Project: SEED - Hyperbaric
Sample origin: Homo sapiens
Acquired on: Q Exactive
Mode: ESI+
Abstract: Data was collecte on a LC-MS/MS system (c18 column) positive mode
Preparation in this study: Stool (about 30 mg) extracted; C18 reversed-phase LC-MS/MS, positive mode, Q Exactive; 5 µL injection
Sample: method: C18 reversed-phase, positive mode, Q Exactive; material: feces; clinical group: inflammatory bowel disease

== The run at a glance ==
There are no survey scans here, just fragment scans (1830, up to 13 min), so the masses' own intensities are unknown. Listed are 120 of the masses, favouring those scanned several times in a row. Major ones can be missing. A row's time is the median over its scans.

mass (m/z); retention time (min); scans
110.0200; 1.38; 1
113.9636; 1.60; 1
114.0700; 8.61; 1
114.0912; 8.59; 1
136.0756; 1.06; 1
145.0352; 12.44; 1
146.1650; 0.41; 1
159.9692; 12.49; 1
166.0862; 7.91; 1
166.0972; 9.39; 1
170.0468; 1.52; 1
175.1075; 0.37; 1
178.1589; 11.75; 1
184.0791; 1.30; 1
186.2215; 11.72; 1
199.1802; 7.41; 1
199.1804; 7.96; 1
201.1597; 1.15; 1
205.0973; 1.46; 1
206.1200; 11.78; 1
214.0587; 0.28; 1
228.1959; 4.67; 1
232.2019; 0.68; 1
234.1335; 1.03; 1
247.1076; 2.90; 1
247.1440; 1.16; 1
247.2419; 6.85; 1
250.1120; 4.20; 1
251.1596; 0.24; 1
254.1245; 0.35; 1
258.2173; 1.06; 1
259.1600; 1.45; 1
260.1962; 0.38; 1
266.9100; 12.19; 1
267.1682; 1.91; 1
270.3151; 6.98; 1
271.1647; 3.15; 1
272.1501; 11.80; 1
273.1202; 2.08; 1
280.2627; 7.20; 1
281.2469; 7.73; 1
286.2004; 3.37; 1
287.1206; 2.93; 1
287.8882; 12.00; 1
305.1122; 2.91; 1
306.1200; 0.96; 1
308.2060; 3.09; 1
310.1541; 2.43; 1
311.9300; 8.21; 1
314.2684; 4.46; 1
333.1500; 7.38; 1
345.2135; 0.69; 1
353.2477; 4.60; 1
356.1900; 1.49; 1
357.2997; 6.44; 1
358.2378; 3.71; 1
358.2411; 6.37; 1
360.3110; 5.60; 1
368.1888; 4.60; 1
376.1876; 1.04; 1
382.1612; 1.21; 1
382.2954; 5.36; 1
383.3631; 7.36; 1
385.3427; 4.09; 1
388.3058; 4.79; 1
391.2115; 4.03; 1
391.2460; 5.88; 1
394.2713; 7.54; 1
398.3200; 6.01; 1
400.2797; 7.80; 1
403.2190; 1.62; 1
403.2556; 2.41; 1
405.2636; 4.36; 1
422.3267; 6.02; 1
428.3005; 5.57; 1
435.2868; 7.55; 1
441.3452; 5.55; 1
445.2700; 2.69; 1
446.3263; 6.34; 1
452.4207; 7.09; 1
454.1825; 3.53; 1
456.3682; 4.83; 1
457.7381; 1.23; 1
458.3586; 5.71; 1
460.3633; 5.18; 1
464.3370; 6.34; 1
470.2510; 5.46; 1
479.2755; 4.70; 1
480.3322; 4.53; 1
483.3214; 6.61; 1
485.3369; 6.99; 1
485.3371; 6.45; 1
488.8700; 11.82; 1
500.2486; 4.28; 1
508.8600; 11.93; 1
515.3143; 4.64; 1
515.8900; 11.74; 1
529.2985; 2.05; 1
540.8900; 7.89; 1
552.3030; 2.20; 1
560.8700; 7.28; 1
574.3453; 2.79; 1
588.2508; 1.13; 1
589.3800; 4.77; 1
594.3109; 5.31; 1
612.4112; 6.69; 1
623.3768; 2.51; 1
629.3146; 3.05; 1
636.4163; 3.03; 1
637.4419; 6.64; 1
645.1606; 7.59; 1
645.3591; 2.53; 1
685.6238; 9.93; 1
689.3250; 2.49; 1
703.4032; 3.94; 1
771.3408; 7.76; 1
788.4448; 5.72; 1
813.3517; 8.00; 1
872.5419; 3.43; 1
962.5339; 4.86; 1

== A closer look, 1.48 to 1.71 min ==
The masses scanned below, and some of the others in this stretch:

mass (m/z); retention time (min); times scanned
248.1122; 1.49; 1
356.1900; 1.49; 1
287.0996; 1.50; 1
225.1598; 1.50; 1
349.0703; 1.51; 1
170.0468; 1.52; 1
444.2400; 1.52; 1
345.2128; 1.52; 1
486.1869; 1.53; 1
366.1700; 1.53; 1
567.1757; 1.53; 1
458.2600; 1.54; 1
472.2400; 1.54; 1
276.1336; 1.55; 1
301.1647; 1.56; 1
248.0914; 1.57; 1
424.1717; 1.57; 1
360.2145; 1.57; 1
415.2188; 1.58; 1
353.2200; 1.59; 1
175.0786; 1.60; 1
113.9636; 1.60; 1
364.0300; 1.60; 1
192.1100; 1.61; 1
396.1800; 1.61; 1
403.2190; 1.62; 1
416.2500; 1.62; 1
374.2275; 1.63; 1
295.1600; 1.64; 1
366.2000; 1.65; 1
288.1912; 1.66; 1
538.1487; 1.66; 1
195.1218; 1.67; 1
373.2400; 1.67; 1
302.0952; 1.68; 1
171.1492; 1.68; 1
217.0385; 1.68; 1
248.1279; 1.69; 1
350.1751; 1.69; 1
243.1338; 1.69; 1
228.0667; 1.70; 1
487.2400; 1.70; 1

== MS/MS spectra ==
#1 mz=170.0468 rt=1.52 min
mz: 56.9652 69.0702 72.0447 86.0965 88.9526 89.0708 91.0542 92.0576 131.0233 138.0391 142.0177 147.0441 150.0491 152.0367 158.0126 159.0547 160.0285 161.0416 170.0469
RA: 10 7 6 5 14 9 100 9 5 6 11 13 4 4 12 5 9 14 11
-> Fragments with one fitting formula: 91.0542 C7H7+, 72.0447 C3H6NO+. Often a marker: 91.0542 (benzyl or tropylium); isomers are possible. No confident formula. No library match.

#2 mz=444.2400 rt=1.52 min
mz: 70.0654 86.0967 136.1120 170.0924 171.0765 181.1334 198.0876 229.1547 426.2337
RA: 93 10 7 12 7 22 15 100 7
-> Fragments with one fitting formula: 171.0765 C7H11N2O3+, 170.0924 C7H12N3O2+, 136.1120 C9H14N+, 86.0967 C5H12N+, 70.0654 C4H8N+. Often a marker: 70.0654 (proline immonium); isomers are possible. No confident formula. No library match.

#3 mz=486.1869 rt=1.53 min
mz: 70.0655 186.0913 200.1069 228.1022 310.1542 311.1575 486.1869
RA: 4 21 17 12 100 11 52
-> Tentatively Cc1nccn1CC1CCc2c(c3cccc(OC4OC(C(=O)O)C(O)C(O)C4O)c3n2C)C1=O or a related isomer (C24H27N3O8, [M+H]+).
Peak formulas, by exact mass:
- 70.0655: C4H8N+
- 186.0913: C12H12NO+
- 200.1069: C13H14NO+
- 228.1022: C14H14NO2+
- 310.1542: C18H20N3O2+ (C6H8O6 lost)
- 486.1869: C24H28N3O8+ precursor
Chance of each structure for C24H27N3O8 [M+H]+:
- Cc1nccn1CC1CCc2c(c3cccc(OC4OC(C(=O)O)C(O)C(O)C4O)c3n2C)C1=O, p=0.36
- something else, p=0.64

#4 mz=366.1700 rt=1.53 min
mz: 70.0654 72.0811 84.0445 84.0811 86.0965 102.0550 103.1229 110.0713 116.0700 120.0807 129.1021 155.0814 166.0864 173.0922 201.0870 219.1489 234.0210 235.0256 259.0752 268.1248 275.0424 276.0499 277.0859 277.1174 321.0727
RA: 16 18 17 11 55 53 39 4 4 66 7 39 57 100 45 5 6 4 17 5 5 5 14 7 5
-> Fragments with one fitting formula: 173.0922 C7H13N2O3+, 155.0814 C7H11N2O2+, 129.1021 C6H13N2O+, 120.0807 C8H10N+, 103.1229 C5H15N2+, 102.0550 C4H8NO2+, 86.0965 C5H12N+, 84.0811 C5H10N+, 84.0445 C4H6NO+, 72.0811 C4H10N+, 70.0654 C4H8N+. Often a marker: 120.0807 (phenylalanine immonium), 86.0965 (leucine or isoleucine immonium), 84.0445 (glutamate or glutamine fragment); isomers are possible. No confident formula. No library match.

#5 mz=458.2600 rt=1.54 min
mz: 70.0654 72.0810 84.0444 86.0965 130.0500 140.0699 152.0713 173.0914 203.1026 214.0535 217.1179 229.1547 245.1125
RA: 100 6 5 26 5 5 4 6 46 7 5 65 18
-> Ion formula probably C20H36N5O7+.
Peak formulas, by exact mass:
- 70.0654: C4H8N+
- 72.0810: C4H10N+
- 84.0444: C4H6NO+
- 86.0965: C5H12N+
- 130.0500: C5H8NO3+
- 140.0699: C7H10NO2+
- 152.0713: C8H10NO2+
- 173.0914: C7H13N2O3+
- 203.1026: C8H15N2O4+
- 217.1179: C9H17N2O4+
- 229.1547: C11H21N2O3+
- 245.1125: C10H17N2O5+

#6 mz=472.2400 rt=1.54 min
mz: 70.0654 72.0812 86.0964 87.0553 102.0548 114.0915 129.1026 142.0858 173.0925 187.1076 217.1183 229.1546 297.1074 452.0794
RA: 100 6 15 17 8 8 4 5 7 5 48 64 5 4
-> C20H34N5O8+; most likely C20H33N5O8 as [M+H]+. No structure assigned.
Peak formulas, by exact mass:
- 70.0654: C4H8N+
- 72.0812: C4H10N+
- 86.0964: C5H12N+
- 87.0553: C3H7N2O+
- 102.0548: C4H8NO2+
- 114.0915: C6H12NO+
- 129.1026: C6H13N2O+
- 142.0858: C7H12NO2+
- 173.0925: C7H13N2O3+
- 187.1076: C8H15N2O3+
- 217.1183: C9H17N2O4+
- 229.1546: C11H21N2O3+
- 297.1074: C13H17N2O6+ (C7H17N3O2 lost)
Chance of each structure for C20H33N5O8 [M+H]+:
- CC(=O)NC(C(=O)NC(CC(N)=O)C(=O)N1CCCC1C(=O)NC(C(=O)O)C(C)O)C(C)C (in silico), p=0.13
- something else, p=0.87

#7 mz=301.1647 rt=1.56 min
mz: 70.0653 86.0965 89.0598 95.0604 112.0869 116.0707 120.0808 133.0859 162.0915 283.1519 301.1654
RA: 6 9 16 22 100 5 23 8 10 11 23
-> Ranked ion formulas (unconfirmed): C16H21N4O2+ 0.63. The first would be C16H20N4O2 as [M+H]+. If C16H21N4O2+: assigned ions: 162.0915 C10H12NO+, 120.0808 C8H10N+, 116.0707 C5H10NO2+, 112.0869 C5H10N3+, 95.0604 C5H7N2+, 86.0965 C5H12N+, 70.0653 C4H8N+. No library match. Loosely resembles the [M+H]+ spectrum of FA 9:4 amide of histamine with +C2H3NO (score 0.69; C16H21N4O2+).

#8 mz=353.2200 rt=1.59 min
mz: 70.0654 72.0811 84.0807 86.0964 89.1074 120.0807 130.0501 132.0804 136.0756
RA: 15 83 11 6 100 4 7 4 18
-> Fragments with one fitting formula: 136.0756 C8H10NO+, 130.0501 C5H8NO3+, 89.1074 C4H13N2+, 86.0964 C5H12N+, 84.0807 C5H10N+, 72.0811 C4H10N+, 70.0654 C4H8N+. Often a marker: 136.0756 (tyrosine immonium); isomers are possible. No confident formula. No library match.

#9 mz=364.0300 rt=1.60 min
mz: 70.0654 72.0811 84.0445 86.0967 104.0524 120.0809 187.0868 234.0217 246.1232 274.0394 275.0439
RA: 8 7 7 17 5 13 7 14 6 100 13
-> Fragments with one fitting formula: 120.0809 C8H10N+, 86.0967 C5H12N+, 84.0445 C4H6NO+, 72.0811 C4H10N+, 70.0654 C4H8N+. Often a marker: 86.0967 (leucine or isoleucine immonium); isomers are possible. No confident formula. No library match.

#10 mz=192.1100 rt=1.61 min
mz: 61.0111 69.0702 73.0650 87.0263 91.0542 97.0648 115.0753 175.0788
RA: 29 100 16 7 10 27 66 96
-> Fragments with one fitting formula: 115.0753 C6H11O2+, 97.0648 C6H9O+, 73.0650 C4H9O+, 69.0702 C5H9+. No confident formula. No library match.

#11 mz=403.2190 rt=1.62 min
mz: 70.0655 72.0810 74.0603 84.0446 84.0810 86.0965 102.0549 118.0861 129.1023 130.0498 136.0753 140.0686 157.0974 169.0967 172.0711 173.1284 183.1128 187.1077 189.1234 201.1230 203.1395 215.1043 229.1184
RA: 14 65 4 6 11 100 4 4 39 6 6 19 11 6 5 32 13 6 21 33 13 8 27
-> C17H31N4O7+; most likely C17H30N4O7 as [M+H]+. No structure assigned.
Peak formulas, by exact mass:
- 70.0655: C4H8N+
- 72.0810: C4H10N+
- 74.0603: C3H8NO+
- 84.0446: C4H6NO+
- 84.0810: C5H10N+
- 86.0965: C5H12N+
- 102.0549: C4H8NO2+
- 118.0861: C5H12NO2+
- 129.1023: C6H13N2O+
- 130.0498: C5H8NO3+
- 136.0753: C8H10NO+
- 140.0686: C5H8N4O+•
- 157.0974: C7H13N2O2+
- 169.0967: C8H13N2O2+
- 172.0711: C6H10N3O3+
- 173.1284: C8H17N2O2+
- 183.1128: C9H15N2O2+
- 187.1077: C8H15N2O3+
- 189.1234: C8H17N2O3+
- 201.1230: C9H17N2O3+
- 203.1395: C9H19N2O3+
- 229.1184: C10H17N2O4+ (C7H14N2O3 lost)

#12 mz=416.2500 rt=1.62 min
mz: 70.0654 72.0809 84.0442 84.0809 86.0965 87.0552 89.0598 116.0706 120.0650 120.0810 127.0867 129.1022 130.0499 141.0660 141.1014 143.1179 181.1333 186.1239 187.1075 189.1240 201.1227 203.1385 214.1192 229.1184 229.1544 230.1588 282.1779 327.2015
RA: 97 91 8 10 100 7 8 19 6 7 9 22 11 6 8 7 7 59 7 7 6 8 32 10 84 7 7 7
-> Ion formula probably C18H34N5O6+.
Peak formulas, by exact mass:
- 70.0654: C4H8N+
- 72.0809: C4H10N+
- 84.0442: C4H6NO+
- 84.0809: C5H10N+
- 86.0965: C5H12N+
- 87.0552: C3H7N2O+
- 89.0598: C4H9O2+
- 116.0706: C5H10NO2+
- 120.0650: C4H10NO3+
- 120.0810: C8H10N+
- 127.0867: C6H11N2O+
- 129.1022: C6H13N2O+
- 130.0499: C5H8NO3+
- 141.0660: C6H9N2O2+
- 141.1014: C7H13N2O+
- 143.1179: C7H15N2O+
- 181.1333: C10H17N2O+
- 186.1239: C8H16N3O2+
- 187.1075: C8H15N2O3+
- 189.1240: C8H17N2O3+
- 201.1227: C9H17N2O3+
- 203.1385: C9H19N2O3+
- 214.1192: C9H16N3O3+
- 229.1184: C10H17N2O4+ (C8H17N3O2 lost)
- 229.1544: C11H21N2O3+ (C7H13N3O3 lost)
- 282.1779: C9H24N5O5+ (C9H10O lost)
- 327.2015: C15H27N4O4+ (C3H7NO2 lost)

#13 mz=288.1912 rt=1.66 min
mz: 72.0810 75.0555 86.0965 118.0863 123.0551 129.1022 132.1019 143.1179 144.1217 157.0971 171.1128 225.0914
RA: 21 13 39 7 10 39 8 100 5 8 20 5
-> C13H26N3O4+; most likely C13H25N3O4 as [M+H]+. No structure assigned.
Peak formulas, by exact mass:
- 72.0810: C4H10N+
- 75.0555: C2H7N2O+
- 86.0965: C5H12N+
- 118.0863: C5H12NO2+ (C8H14N2O2 lost)
- 123.0551: C6H7N2O+
- 129.1022: C6H13N2O+ (C7H13NO3 lost)
- 132.1019: C6H14NO2+ (C7H12N2O2 lost)
- 143.1179: C7H15N2O+ (C6H11NO3 lost)
- 157.0971: C7H13N2O2+ (C6H13NO2 lost)
- 171.1128: C8H15N2O2+ (C5H11NO2 lost)
Chance of each structure for C13H25N3O4 [M+H]+:
- Gly-Ile-Val, CCC(C)C(NC(=O)CN)C(=O)NC(C(=O)O)C(C)C, p=0.23
- Gly-Leu-Val, CC(C)CC(NC(=O)CN)C(=O)NC(C(=O)O)C(C)C, p=0.07
- something else, p=0.70

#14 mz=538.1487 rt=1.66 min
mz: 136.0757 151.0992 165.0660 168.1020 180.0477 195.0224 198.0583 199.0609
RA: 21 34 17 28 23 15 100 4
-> Ion formula probably C23H28N3O10S+.
Peak formulas, by exact mass:
- 136.0757: C8H10NO+
- 151.0992: C9H13NO+•
- 165.0660: C8H9N2O2+
- 168.1020: C9H14NO2+
- 180.0477: C9H10NOS+
- 198.0583: C9H12NO2S+

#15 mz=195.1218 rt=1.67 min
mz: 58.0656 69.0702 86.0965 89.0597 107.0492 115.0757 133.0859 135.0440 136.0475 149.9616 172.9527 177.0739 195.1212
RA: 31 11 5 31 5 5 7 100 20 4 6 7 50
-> Ion formula probably C11H16NO2+. What was isolated is the M+1 isotope of that ion.

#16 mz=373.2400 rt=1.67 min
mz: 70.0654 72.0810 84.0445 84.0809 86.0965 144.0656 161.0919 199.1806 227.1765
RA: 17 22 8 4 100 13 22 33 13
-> Fragments with one fitting formula: 161.0919 C6H13N2O3+, 144.0656 C6H10NO3+, 86.0965 C5H12N+, 84.0445 C4H6NO+, 72.0810 C4H10N+, 70.0654 C4H8N+. Often a marker: 86.0965 (leucine or isoleucine immonium), 70.0654 (proline immonium); isomers are possible. No confident formula. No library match.

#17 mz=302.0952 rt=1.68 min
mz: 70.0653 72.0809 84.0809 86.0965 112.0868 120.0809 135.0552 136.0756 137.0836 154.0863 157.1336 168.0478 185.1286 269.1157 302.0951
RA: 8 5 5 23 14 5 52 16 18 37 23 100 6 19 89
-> [M+H]+ of C15H15N3O2S; best candidate, uncertain: Cc1c[nH]c(CSc2nc3ccc(O)cc3[nH]2)c(C)c1=O. Class: Benzimidazoles.
Peak formulas, by exact mass:
- 70.0653: C4H8N+
- 72.0809: C4H10N+
- 84.0809: C5H10N+
- 112.0868: C5H10N3+ (C10H6O2S lost)
- 120.0809: C8H10N+ (C7H6N2O2S lost)
- 135.0552: C7H7N2O+ (C8H9NOS lost)
- 136.0756: C8H10NO+ (C7H6N2OS lost)
- 137.0836: C8H11NO+•
- 154.0863: C8H12NO2+ (C7H4N2S lost)
- 168.0478: C8H10NOS+ (C7H6N2O lost)
- 269.1157: C15H15N3O2+•
- 302.0951: C15H16N3O2S+ precursor
Chance of each structure for C15H15N3O2S [M+H]+:
- Cc1c[nH]c(CSc2nc3ccc(O)cc3[nH]2)c(C)c1=O, p=0.55
- COc1ccnc(CSc2nc3c(O)cccc3[nH]2)c1C (in silico), p=0.04
- something else, p=0.41

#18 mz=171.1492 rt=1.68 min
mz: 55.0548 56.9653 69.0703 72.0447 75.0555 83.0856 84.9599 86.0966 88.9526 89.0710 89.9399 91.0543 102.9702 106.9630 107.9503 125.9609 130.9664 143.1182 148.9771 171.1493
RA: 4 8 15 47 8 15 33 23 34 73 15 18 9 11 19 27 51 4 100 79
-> Ion formula probably C9H19N2O+. Some main peaks are unassigned, so the spectrum may be mixed.

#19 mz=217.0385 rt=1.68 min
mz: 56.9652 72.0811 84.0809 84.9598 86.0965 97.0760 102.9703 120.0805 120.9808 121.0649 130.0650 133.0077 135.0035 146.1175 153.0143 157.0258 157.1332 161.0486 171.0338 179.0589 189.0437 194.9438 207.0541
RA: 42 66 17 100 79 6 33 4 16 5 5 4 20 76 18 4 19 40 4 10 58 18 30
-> Losses from the precursor: CO to 189.0437. Fragments with one fitting formula: 97.0760 C5H9N2+, 84.0809 C5H10N+. Often a marker: 84.0809 (lysine or pipecolate immonium); isomers are possible. No confident formula. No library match.

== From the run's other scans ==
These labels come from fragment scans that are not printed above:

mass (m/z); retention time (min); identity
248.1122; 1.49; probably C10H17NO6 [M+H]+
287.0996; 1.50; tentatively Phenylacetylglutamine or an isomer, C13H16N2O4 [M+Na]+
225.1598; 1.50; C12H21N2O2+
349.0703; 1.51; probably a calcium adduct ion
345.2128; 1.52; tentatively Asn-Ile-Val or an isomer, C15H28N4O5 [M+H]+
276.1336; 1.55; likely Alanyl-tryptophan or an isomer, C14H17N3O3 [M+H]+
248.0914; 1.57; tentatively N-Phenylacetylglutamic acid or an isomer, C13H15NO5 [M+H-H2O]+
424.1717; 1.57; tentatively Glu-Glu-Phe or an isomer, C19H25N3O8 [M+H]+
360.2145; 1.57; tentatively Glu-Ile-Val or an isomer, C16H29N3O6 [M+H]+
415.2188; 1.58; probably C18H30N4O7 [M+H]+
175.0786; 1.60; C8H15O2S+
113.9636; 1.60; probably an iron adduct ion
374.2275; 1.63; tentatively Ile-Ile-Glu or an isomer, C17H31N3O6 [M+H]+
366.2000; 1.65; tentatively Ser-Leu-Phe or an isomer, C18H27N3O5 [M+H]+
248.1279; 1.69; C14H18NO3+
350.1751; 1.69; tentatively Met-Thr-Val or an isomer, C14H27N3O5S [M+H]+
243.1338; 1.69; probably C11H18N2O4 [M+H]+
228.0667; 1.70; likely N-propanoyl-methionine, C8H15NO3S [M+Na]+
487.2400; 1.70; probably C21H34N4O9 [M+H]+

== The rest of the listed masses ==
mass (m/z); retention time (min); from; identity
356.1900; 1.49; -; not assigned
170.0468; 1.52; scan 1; not assigned
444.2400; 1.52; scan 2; not assigned
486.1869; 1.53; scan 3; tentatively Cc1nccn1CC1CCc2c(c3cccc(OC4OC(C(=O)O)C(O)C(O)C4O)c3n2C)C1=O or an isomer, C24H27N3O8 [M+H]+
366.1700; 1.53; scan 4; not assigned
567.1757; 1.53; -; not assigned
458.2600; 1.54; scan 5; tentatively C20H36N5O7+
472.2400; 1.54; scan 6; probably C20H33N5O8 [M+H]+
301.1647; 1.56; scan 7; not assigned
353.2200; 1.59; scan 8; not assigned
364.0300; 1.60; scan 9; not assigned
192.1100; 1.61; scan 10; not assigned
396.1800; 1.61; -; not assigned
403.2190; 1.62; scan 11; probably C17H30N4O7 [M+H]+
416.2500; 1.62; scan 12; tentatively C18H34N5O6+
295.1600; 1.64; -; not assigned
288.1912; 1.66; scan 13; probably C13H25N3O4 [M+H]+
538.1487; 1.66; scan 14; tentatively C23H28N3O10S+
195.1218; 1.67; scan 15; perhaps an isotope peak of C11H16NO2+
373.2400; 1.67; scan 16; not assigned
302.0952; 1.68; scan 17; tentatively Cc1c[nH]c(CSc2nc3ccc(O)cc3[nH]2)c(C)c1=O, C15H15N3O2S [M+H]+
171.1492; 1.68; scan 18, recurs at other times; tentatively C9H19N2O+ (the spectrum may be mixed) (perhaps background, or a peak's tail)
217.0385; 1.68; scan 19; not assigned